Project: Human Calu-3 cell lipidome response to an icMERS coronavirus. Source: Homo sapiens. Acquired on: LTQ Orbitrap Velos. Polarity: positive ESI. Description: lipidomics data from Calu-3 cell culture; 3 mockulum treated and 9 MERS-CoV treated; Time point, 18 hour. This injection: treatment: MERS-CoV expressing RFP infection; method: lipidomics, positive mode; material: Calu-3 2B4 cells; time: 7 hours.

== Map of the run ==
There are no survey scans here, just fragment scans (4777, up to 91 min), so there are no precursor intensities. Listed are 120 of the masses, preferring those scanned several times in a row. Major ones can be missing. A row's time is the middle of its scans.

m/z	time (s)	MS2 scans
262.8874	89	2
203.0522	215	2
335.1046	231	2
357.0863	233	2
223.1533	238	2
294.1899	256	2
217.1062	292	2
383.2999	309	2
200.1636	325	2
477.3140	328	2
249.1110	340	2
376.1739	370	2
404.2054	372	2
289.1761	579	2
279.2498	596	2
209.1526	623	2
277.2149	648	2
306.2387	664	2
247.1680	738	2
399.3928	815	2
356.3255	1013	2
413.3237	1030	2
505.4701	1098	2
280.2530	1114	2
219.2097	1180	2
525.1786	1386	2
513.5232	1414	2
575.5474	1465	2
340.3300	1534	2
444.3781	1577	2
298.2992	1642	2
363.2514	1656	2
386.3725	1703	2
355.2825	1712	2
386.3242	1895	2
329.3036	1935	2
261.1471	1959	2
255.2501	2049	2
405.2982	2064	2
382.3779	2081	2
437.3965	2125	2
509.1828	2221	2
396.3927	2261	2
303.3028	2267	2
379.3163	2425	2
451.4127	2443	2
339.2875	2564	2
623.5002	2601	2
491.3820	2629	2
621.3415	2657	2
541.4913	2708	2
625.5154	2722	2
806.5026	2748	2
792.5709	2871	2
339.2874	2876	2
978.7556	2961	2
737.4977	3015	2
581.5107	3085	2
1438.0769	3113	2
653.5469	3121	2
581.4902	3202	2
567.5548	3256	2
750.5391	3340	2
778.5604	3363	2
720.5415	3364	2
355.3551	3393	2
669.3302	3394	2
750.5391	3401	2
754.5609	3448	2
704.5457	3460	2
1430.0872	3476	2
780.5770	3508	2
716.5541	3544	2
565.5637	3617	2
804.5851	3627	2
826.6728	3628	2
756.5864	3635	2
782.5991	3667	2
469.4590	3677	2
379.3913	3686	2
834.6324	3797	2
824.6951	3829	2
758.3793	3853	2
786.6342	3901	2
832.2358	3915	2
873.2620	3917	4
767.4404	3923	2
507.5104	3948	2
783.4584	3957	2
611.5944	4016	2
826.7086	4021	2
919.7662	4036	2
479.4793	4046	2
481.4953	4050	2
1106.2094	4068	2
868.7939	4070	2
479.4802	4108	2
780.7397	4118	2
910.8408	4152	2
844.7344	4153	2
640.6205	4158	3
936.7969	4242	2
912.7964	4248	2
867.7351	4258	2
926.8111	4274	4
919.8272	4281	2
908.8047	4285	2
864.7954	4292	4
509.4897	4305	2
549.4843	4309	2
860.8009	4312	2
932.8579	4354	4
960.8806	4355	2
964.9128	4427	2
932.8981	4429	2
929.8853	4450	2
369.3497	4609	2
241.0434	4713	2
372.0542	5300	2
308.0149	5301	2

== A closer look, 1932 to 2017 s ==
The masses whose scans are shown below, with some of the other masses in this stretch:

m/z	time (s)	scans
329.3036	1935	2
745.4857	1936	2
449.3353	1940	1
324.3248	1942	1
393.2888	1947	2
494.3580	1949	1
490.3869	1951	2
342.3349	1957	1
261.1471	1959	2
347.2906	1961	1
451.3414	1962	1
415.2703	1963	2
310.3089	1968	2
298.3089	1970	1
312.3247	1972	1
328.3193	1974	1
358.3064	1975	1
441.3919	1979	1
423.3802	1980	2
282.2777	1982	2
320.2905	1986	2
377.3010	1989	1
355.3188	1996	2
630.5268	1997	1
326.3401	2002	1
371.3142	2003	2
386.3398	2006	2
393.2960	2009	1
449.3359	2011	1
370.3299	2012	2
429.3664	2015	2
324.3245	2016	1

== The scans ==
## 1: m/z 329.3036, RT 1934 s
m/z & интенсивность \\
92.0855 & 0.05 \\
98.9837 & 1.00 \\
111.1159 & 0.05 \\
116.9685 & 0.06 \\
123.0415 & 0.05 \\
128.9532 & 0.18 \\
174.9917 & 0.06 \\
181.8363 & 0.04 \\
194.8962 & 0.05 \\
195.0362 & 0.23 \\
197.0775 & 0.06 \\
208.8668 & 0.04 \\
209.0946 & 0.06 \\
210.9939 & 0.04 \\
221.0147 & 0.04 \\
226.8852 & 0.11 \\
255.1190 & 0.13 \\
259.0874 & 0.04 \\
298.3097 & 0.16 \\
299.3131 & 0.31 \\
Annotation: Tentative composition C20H41O3+. This scan alone may not settle the call. Some main peaks are unassigned, so the spectrum may be mixed.

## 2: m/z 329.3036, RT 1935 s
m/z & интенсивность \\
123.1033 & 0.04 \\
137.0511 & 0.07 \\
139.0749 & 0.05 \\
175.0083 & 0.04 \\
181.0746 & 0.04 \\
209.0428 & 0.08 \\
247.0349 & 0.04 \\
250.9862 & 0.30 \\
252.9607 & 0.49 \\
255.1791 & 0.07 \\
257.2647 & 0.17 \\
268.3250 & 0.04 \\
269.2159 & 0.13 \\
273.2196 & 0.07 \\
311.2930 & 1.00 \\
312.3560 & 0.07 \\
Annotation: Tentative composition C20H41O3+.

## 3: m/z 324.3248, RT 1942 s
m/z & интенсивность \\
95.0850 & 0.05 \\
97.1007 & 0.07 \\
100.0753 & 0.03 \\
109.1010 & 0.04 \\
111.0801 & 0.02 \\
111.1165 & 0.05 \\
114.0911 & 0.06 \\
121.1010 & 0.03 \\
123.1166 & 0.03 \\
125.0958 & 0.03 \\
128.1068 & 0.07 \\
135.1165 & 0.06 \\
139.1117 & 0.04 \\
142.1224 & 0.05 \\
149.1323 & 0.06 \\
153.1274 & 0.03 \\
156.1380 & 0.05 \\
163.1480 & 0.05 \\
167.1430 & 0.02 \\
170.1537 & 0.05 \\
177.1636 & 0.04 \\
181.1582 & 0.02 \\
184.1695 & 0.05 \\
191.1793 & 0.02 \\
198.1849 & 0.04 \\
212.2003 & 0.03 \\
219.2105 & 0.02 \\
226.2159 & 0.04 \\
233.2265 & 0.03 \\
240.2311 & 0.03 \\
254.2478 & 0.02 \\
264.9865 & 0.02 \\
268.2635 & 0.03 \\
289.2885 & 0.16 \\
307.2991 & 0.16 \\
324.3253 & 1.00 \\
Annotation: Ion C21H42NO+, likely [M+H]+ of C21H41NO; structure open. Confidence 0.94. Class: Fatty Acyls.
Peaks:
324.3253 C21H42NO+ precursor
307.2991 C21H39O+ (NH3 lost)
289.2885 C21H37+ (H2O + NH3 lost)
268.2635 C17H34NO+ (C4H8 lost)
254.2478 C16H32NO+ (C5H10 lost)
240.2311 C15H30NO+ (C6H12 lost)
226.2159 C14H28NO+ (C7H14 lost)
212.2003 C13H26NO+ (C8H16 lost)
198.1849 C12H24NO+ (C9H18 lost)
184.1695 C11H22NO+ (C10H20 lost)
181.1582 C12H21O+ (C9H21N lost)
177.1636 C13H21+
170.1537 C10H20NO+ (C11H22 lost)
167.1430 C11H19O+ (C10H23N lost)
163.1480 C12H19+
156.1380 C9H18NO+ (C12H24 lost)
153.1274 C10H17O+ (C11H25N lost)
149.1323 C11H17+
142.1224 C8H16NO+ (C13H26 lost)
139.1117 C9H15O+ (C12H27N lost)
135.1165 C10H15+
128.1068 C7H14NO+ (C14H28 lost)
125.0958 C8H13O+ (C13H29N lost)
123.1166 C9H15+
121.1010 C9H13+
114.0911 C6H12NO+
111.1165 C8H15+
111.0801 C7H11O+
109.1010 C8H13+
100.0753 C5H10NO+
97.1007 C7H13+
95.0850 C7H11+

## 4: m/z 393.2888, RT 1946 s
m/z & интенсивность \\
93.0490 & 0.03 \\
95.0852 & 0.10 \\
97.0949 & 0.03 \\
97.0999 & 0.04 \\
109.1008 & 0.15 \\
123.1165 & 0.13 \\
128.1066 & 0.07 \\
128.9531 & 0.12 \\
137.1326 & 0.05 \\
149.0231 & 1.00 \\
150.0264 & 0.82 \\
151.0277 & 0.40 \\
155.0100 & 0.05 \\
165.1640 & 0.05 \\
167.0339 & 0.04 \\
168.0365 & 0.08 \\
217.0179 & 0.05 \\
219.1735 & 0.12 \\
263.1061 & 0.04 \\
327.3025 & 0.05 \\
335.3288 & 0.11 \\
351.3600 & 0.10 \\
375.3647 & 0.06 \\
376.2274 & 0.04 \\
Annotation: Fragments with one fitting formula: 137.1326 C10H17+, 128.1066 C7H14NO+, 123.1165 C9H15+, 109.1008 C8H13+, 95.0852 C7H11+.

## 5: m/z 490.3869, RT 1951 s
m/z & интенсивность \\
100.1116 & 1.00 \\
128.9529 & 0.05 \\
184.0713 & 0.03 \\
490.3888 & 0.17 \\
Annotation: Tentative composition C30H52NO4+. This scan alone may not settle the call. Confidence 0.88.

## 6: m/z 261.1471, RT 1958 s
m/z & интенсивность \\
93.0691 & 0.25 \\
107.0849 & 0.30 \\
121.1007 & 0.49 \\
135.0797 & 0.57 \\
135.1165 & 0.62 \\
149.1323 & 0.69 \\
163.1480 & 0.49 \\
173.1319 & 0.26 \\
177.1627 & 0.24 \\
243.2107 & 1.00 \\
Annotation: Tentative composition C16H21O3+. Confidence 0.81.
Peaks:
177.1627 C13H21+ (C3O3 lost)
173.1319 C13H17+ (C3H4O3 lost)
163.1480 C12H19+ (C4H2O3 lost)
149.1323 C11H17+ (C5H4O3 lost)
135.1165 C10H15+ (C6H6O3 lost)
135.0797 C9H11O+ (C7H10O2 lost)
121.1007 C9H13+ (C7H8O3 lost)
107.0849 C8H11+ (C8H10O3 lost)
93.0691 C7H9+ (C9H12O3 lost)

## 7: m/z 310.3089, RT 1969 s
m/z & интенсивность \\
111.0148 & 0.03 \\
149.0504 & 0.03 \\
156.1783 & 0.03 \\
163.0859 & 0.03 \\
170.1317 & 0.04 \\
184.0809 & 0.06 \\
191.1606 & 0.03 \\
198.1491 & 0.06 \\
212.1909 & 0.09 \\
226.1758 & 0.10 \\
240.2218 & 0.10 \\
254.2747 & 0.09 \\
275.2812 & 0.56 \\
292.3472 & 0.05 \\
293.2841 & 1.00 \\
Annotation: Composition C20H40NO+; not identified further. Confidence 0.91.
Peaks:
293.2841 C20H37O+ (NH3 lost)

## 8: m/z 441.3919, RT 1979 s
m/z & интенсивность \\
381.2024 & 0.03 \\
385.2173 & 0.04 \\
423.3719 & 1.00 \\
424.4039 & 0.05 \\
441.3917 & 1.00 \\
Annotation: Tentative composition C27H53O4+. Another ion of the same compound would help confirm this. Some main peaks are unassigned, so the spectrum may be mixed.

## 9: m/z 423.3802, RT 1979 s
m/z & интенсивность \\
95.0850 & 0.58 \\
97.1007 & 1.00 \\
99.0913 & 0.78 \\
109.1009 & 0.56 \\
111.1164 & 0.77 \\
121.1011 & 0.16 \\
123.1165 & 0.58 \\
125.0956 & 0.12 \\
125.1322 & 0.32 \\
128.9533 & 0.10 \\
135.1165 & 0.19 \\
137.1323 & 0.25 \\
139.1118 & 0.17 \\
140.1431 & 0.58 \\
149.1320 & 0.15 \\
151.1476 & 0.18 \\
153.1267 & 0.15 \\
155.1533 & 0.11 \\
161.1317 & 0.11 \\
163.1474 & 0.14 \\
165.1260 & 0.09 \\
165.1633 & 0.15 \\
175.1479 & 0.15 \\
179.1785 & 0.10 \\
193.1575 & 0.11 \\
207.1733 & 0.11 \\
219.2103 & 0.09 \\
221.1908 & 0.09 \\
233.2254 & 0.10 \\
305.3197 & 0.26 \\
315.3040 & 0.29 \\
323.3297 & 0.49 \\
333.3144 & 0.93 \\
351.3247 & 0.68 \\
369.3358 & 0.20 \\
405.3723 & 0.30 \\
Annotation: Tentative composition C27H51O3+. Confidence 0.81.
Peaks:
405.3723 C27H49O2+ (H2O lost)
369.3358 C23H45O3+ (C4H6 lost)
351.3247 C23H43O2+ (C4H8O lost)
333.3144 C23H41O+ (C4H10O2 lost)
323.3297 C22H43O+ (C5H8O2 lost)
305.3197 C22H41+ (C5H10O3 lost)
233.2254 C17H29+ (C10H22O3 lost)
219.2103 C16H27+
207.1733 C14H23O+
193.1575 C13H21O+
179.1785 C13H23+
175.1479 C13H19+
165.1633 C12H21+
163.1474 C12H19+
161.1317 C12H17+
153.1267 C10H17O+
151.1476 C11H19+
149.1320 C11H17+
139.1118 C9H15O+
137.1323 C10H17+
135.1165 C10H15+
125.1322 C9H17+
125.0956 C8H13O+
123.1165 C9H15+
121.1011 C9H13+
111.1164 C8H15+
109.1009 C8H13+
97.1007 C7H13+
95.0850 C7H11+

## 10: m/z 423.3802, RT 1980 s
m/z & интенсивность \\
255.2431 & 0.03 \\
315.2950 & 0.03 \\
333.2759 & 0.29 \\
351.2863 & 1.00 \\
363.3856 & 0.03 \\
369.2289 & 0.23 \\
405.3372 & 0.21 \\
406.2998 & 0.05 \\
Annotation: Tentative composition C27H51O3+. This scan alone may not settle the call.

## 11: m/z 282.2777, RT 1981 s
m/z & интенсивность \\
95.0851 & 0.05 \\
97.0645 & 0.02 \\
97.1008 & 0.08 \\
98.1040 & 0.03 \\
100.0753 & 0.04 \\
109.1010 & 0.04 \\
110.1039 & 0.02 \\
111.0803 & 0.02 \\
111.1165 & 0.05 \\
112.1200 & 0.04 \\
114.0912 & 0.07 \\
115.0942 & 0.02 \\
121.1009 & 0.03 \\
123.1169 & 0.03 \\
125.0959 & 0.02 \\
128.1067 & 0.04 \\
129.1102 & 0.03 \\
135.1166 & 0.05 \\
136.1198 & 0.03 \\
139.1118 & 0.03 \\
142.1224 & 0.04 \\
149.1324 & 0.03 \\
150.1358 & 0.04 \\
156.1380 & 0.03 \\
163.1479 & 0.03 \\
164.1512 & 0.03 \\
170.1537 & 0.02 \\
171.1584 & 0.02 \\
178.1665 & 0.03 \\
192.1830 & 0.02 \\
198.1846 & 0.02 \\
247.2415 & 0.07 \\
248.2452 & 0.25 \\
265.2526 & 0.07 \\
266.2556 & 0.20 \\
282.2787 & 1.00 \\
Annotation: Composition C18H36NO+; not identified further. Confidence 0.91.
Peaks:
282.2787 C18H36NO+ precursor
265.2526 C18H33O+ (NH3 lost)
247.2415 C18H31+ (H2O + NH3 lost)
198.1846 C12H24NO+ (C6H12 lost)
170.1537 C10H20NO+ (C8H16 lost)
156.1380 C9H18NO+ (C9H18 lost)
149.1324 C11H17+
142.1224 C8H16NO+ (C10H20 lost)
139.1118 C9H15O+ (C9H21N lost)
135.1166 C10H15+
128.1067 C7H14NO+ (C11H22 lost)
125.0959 C8H13O+ (C10H23N lost)
123.1169 C9H15+ (C9H21NO lost)
121.1009 C9H13+
114.0912 C6H12NO+ (C12H24 lost)
111.1165 C8H15+ (C10H21NO lost)
111.0803 C7H11O+ (C11H25N lost)
109.1010 C8H13+ (C10H23NO lost)
100.0753 C5H10NO+ (C13H26 lost)
97.1008 C7H13+ (C11H23NO lost)
97.0645 C6H9O+ (C12H27N lost)
95.0851 C7H11+ (C11H25NO lost)

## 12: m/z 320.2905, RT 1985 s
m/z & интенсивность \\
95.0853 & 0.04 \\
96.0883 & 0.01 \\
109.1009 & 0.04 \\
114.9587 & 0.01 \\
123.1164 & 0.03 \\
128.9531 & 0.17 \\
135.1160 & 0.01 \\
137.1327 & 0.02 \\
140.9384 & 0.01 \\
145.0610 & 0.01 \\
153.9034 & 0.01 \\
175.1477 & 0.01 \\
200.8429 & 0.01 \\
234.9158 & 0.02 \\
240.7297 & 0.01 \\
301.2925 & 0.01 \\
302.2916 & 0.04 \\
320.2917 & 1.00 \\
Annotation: Tentative composition C19H39NNaO+. Another ion of the same compound would help confirm this.

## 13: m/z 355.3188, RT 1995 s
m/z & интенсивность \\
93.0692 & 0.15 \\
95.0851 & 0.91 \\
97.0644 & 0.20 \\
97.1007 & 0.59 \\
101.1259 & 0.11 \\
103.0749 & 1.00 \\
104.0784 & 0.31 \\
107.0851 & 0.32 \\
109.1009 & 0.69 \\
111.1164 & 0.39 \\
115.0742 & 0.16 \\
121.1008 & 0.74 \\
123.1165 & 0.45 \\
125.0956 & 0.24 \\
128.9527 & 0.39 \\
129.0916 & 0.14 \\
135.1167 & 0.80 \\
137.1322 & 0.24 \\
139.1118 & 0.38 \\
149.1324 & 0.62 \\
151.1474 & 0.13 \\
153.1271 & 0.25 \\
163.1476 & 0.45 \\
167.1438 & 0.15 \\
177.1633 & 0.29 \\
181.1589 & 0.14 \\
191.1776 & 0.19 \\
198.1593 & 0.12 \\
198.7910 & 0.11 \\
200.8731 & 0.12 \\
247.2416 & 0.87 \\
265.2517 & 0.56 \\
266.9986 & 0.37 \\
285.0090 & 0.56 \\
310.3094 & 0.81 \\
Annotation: Ion C22H43O3+, likely [M+H]+ of C22H42O3; structure open. Confidence 0.89. Class: Fatty Acyls.
Ranked candidates for C22H42O3 [M+H]+:
2-hydroxybutyl (Z)-octadec-9-enoate, CCCCCCCCC=CCCCCCCCC(=O)OCC(O)CC 0.21
3-hydroxybutyl (Z)-octadec-9-enoate, CCCCCCCCC=CCCCCCCCC(=O)OCCC(C)O 0.03
something else 0.76
Peaks:
265.2517 C18H33O+ (C4H10O2 lost)
181.1589 C12H21O+ (C10H22O2 lost)
177.1633 C13H21+
163.1476 C12H19+
153.1271 C10H17O+
151.1474 C11H19+
149.1324 C11H17+
139.1118 C9H15O+
137.1322 C10H17+
135.1167 C10H15+
129.0916 C7H13O2+
125.0956 C8H13O+
123.1165 C9H15+
121.1008 C9H13+
111.1164 C8H15+
109.1009 C8H13+
107.0851 C8H11+
103.0749 C5H11O2+
97.1007 C7H13+
97.0644 C6H9O+
95.0851 C7H11+
93.0692 C7H9+

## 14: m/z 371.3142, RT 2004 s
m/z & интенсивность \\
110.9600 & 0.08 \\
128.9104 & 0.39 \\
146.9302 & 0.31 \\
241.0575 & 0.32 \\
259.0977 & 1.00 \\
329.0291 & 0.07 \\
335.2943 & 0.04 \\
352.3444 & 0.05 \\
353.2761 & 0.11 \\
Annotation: Composition C22H43O4+; not identified further. This scan alone may not settle the call. Some main peaks are unassigned, so the spectrum may be mixed.

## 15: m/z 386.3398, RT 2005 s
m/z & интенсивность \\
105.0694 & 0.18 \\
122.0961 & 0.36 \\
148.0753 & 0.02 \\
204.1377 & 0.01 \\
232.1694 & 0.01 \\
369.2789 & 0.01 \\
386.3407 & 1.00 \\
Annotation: Tentatively the lipid FA 18:1 amide of phenethylamine (C26H43NO, [M+H]+). Confidence 0.53.
Peaks:
386.3407 C26H44NO+ precursor
232.1694 C15H22NO+ (C11H22 lost)
148.0753 C9H10NO+
122.0961 C8H12N+
105.0694 C8H9+

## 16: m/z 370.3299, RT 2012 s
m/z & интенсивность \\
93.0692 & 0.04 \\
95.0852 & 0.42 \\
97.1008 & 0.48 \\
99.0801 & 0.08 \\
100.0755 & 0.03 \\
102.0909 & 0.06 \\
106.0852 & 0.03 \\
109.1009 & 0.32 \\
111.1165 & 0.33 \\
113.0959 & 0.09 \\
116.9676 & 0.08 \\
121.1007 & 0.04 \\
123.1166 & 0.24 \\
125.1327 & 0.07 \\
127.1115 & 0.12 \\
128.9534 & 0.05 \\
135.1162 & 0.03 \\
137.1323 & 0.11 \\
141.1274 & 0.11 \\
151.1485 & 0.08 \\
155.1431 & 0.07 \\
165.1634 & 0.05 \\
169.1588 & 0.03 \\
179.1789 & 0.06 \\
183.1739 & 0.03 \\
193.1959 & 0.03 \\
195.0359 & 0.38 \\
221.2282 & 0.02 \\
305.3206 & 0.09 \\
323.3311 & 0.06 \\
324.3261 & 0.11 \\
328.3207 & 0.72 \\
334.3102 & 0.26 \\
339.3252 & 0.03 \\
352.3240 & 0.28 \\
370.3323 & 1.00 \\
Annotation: Ion C22H44NO3+, likely [M+H]+ of C22H43NO3; structure open. Confidence 0.90.
Ranked candidates for C22H43NO3 [M+H]+:
2-acetamidoicosanoic acid, CCCCCCCCCCCCCCCCCCC(NC(C)=O)C(=O)O 0.19
something else 0.81
Peaks:
370.3323 C22H44NO3+ precursor
334.3102 C22H40NO+ (2 H2O lost)
328.3207 C20H42NO2+ (C2H2O lost)
324.3261 C21H42NO+ (CH2O2 lost)
183.1739 C12H23O+ (C10H21NO2 lost)
179.1789 C13H23+ (C9H21NO3 lost)
169.1588 C11H21O+
165.1634 C12H21+
155.1431 C10H19O+
151.1485 C11H19+
141.1274 C9H17O+
137.1323 C10H17+
135.1162 C10H15+
127.1115 C8H15O+
125.1327 C9H17+
123.1166 C9H15+
121.1007 C9H13+
113.0959 C7H13O+
111.1165 C8H15+
109.1009 C8H13+
106.0852 C4H12NO2+
102.0909 C5H12NO+
100.0755 C5H10NO+
99.0801 C6H11O+
97.1008 C7H13+
95.0852 C7H11+
93.0692 C7H9+

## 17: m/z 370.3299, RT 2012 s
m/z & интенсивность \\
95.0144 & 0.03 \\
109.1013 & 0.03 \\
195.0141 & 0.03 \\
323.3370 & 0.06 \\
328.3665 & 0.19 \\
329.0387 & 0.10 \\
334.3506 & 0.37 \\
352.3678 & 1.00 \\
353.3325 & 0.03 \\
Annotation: Composition C22H44NO3+; not identified further. This scan alone may not settle the call. Some main peaks are unassigned, so the spectrum may be mixed.

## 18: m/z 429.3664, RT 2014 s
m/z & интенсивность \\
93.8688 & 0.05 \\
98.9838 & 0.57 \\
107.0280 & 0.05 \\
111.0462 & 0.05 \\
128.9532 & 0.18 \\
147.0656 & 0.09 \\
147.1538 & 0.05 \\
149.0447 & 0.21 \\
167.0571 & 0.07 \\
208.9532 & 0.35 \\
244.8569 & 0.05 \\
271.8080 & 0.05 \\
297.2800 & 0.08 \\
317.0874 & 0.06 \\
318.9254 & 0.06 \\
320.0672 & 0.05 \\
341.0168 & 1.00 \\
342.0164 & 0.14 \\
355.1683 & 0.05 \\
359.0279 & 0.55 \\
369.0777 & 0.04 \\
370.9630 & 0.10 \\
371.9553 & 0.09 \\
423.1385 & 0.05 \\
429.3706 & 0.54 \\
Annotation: Likely siloxane background ion. Confidence 0.95.

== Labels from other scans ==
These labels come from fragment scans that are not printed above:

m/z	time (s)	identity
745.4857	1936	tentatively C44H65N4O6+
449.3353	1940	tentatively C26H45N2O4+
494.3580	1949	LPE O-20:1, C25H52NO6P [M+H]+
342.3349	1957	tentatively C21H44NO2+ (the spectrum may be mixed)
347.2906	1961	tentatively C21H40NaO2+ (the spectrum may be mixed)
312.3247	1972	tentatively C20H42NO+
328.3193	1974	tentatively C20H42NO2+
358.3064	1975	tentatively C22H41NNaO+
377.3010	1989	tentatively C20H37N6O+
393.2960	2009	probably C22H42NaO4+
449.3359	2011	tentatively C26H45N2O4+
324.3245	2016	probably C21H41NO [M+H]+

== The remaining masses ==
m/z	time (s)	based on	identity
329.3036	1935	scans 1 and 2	tentatively C20H41O3+ (the spectrum may be mixed)
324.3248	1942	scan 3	probably C21H41NO [M+H]+
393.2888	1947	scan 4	unknown
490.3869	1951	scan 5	tentatively C30H52NO4+
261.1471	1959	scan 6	tentatively C16H21O3+
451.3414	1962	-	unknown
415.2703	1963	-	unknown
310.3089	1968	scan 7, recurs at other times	C20H40NO+ (perhaps background, or a peak's tail)
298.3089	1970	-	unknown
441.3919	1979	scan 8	tentatively C27H53O4+ (the spectrum may be mixed)
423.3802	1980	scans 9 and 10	tentatively C27H51O3+
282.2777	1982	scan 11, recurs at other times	C18H36NO+ (perhaps background, or a peak's tail)
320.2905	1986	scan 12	tentatively C19H39NNaO+
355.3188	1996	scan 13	probably C22H42O3 [M+H]+
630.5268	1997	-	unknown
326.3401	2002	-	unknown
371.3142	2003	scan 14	probably C22H43O4+ (the spectrum may be mixed)
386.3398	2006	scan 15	tentatively FA 18:1 amide of phenethylamine, C26H43NO [M+H]+
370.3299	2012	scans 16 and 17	probably C22H43NO3 [M+H]+
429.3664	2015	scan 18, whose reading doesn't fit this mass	unknown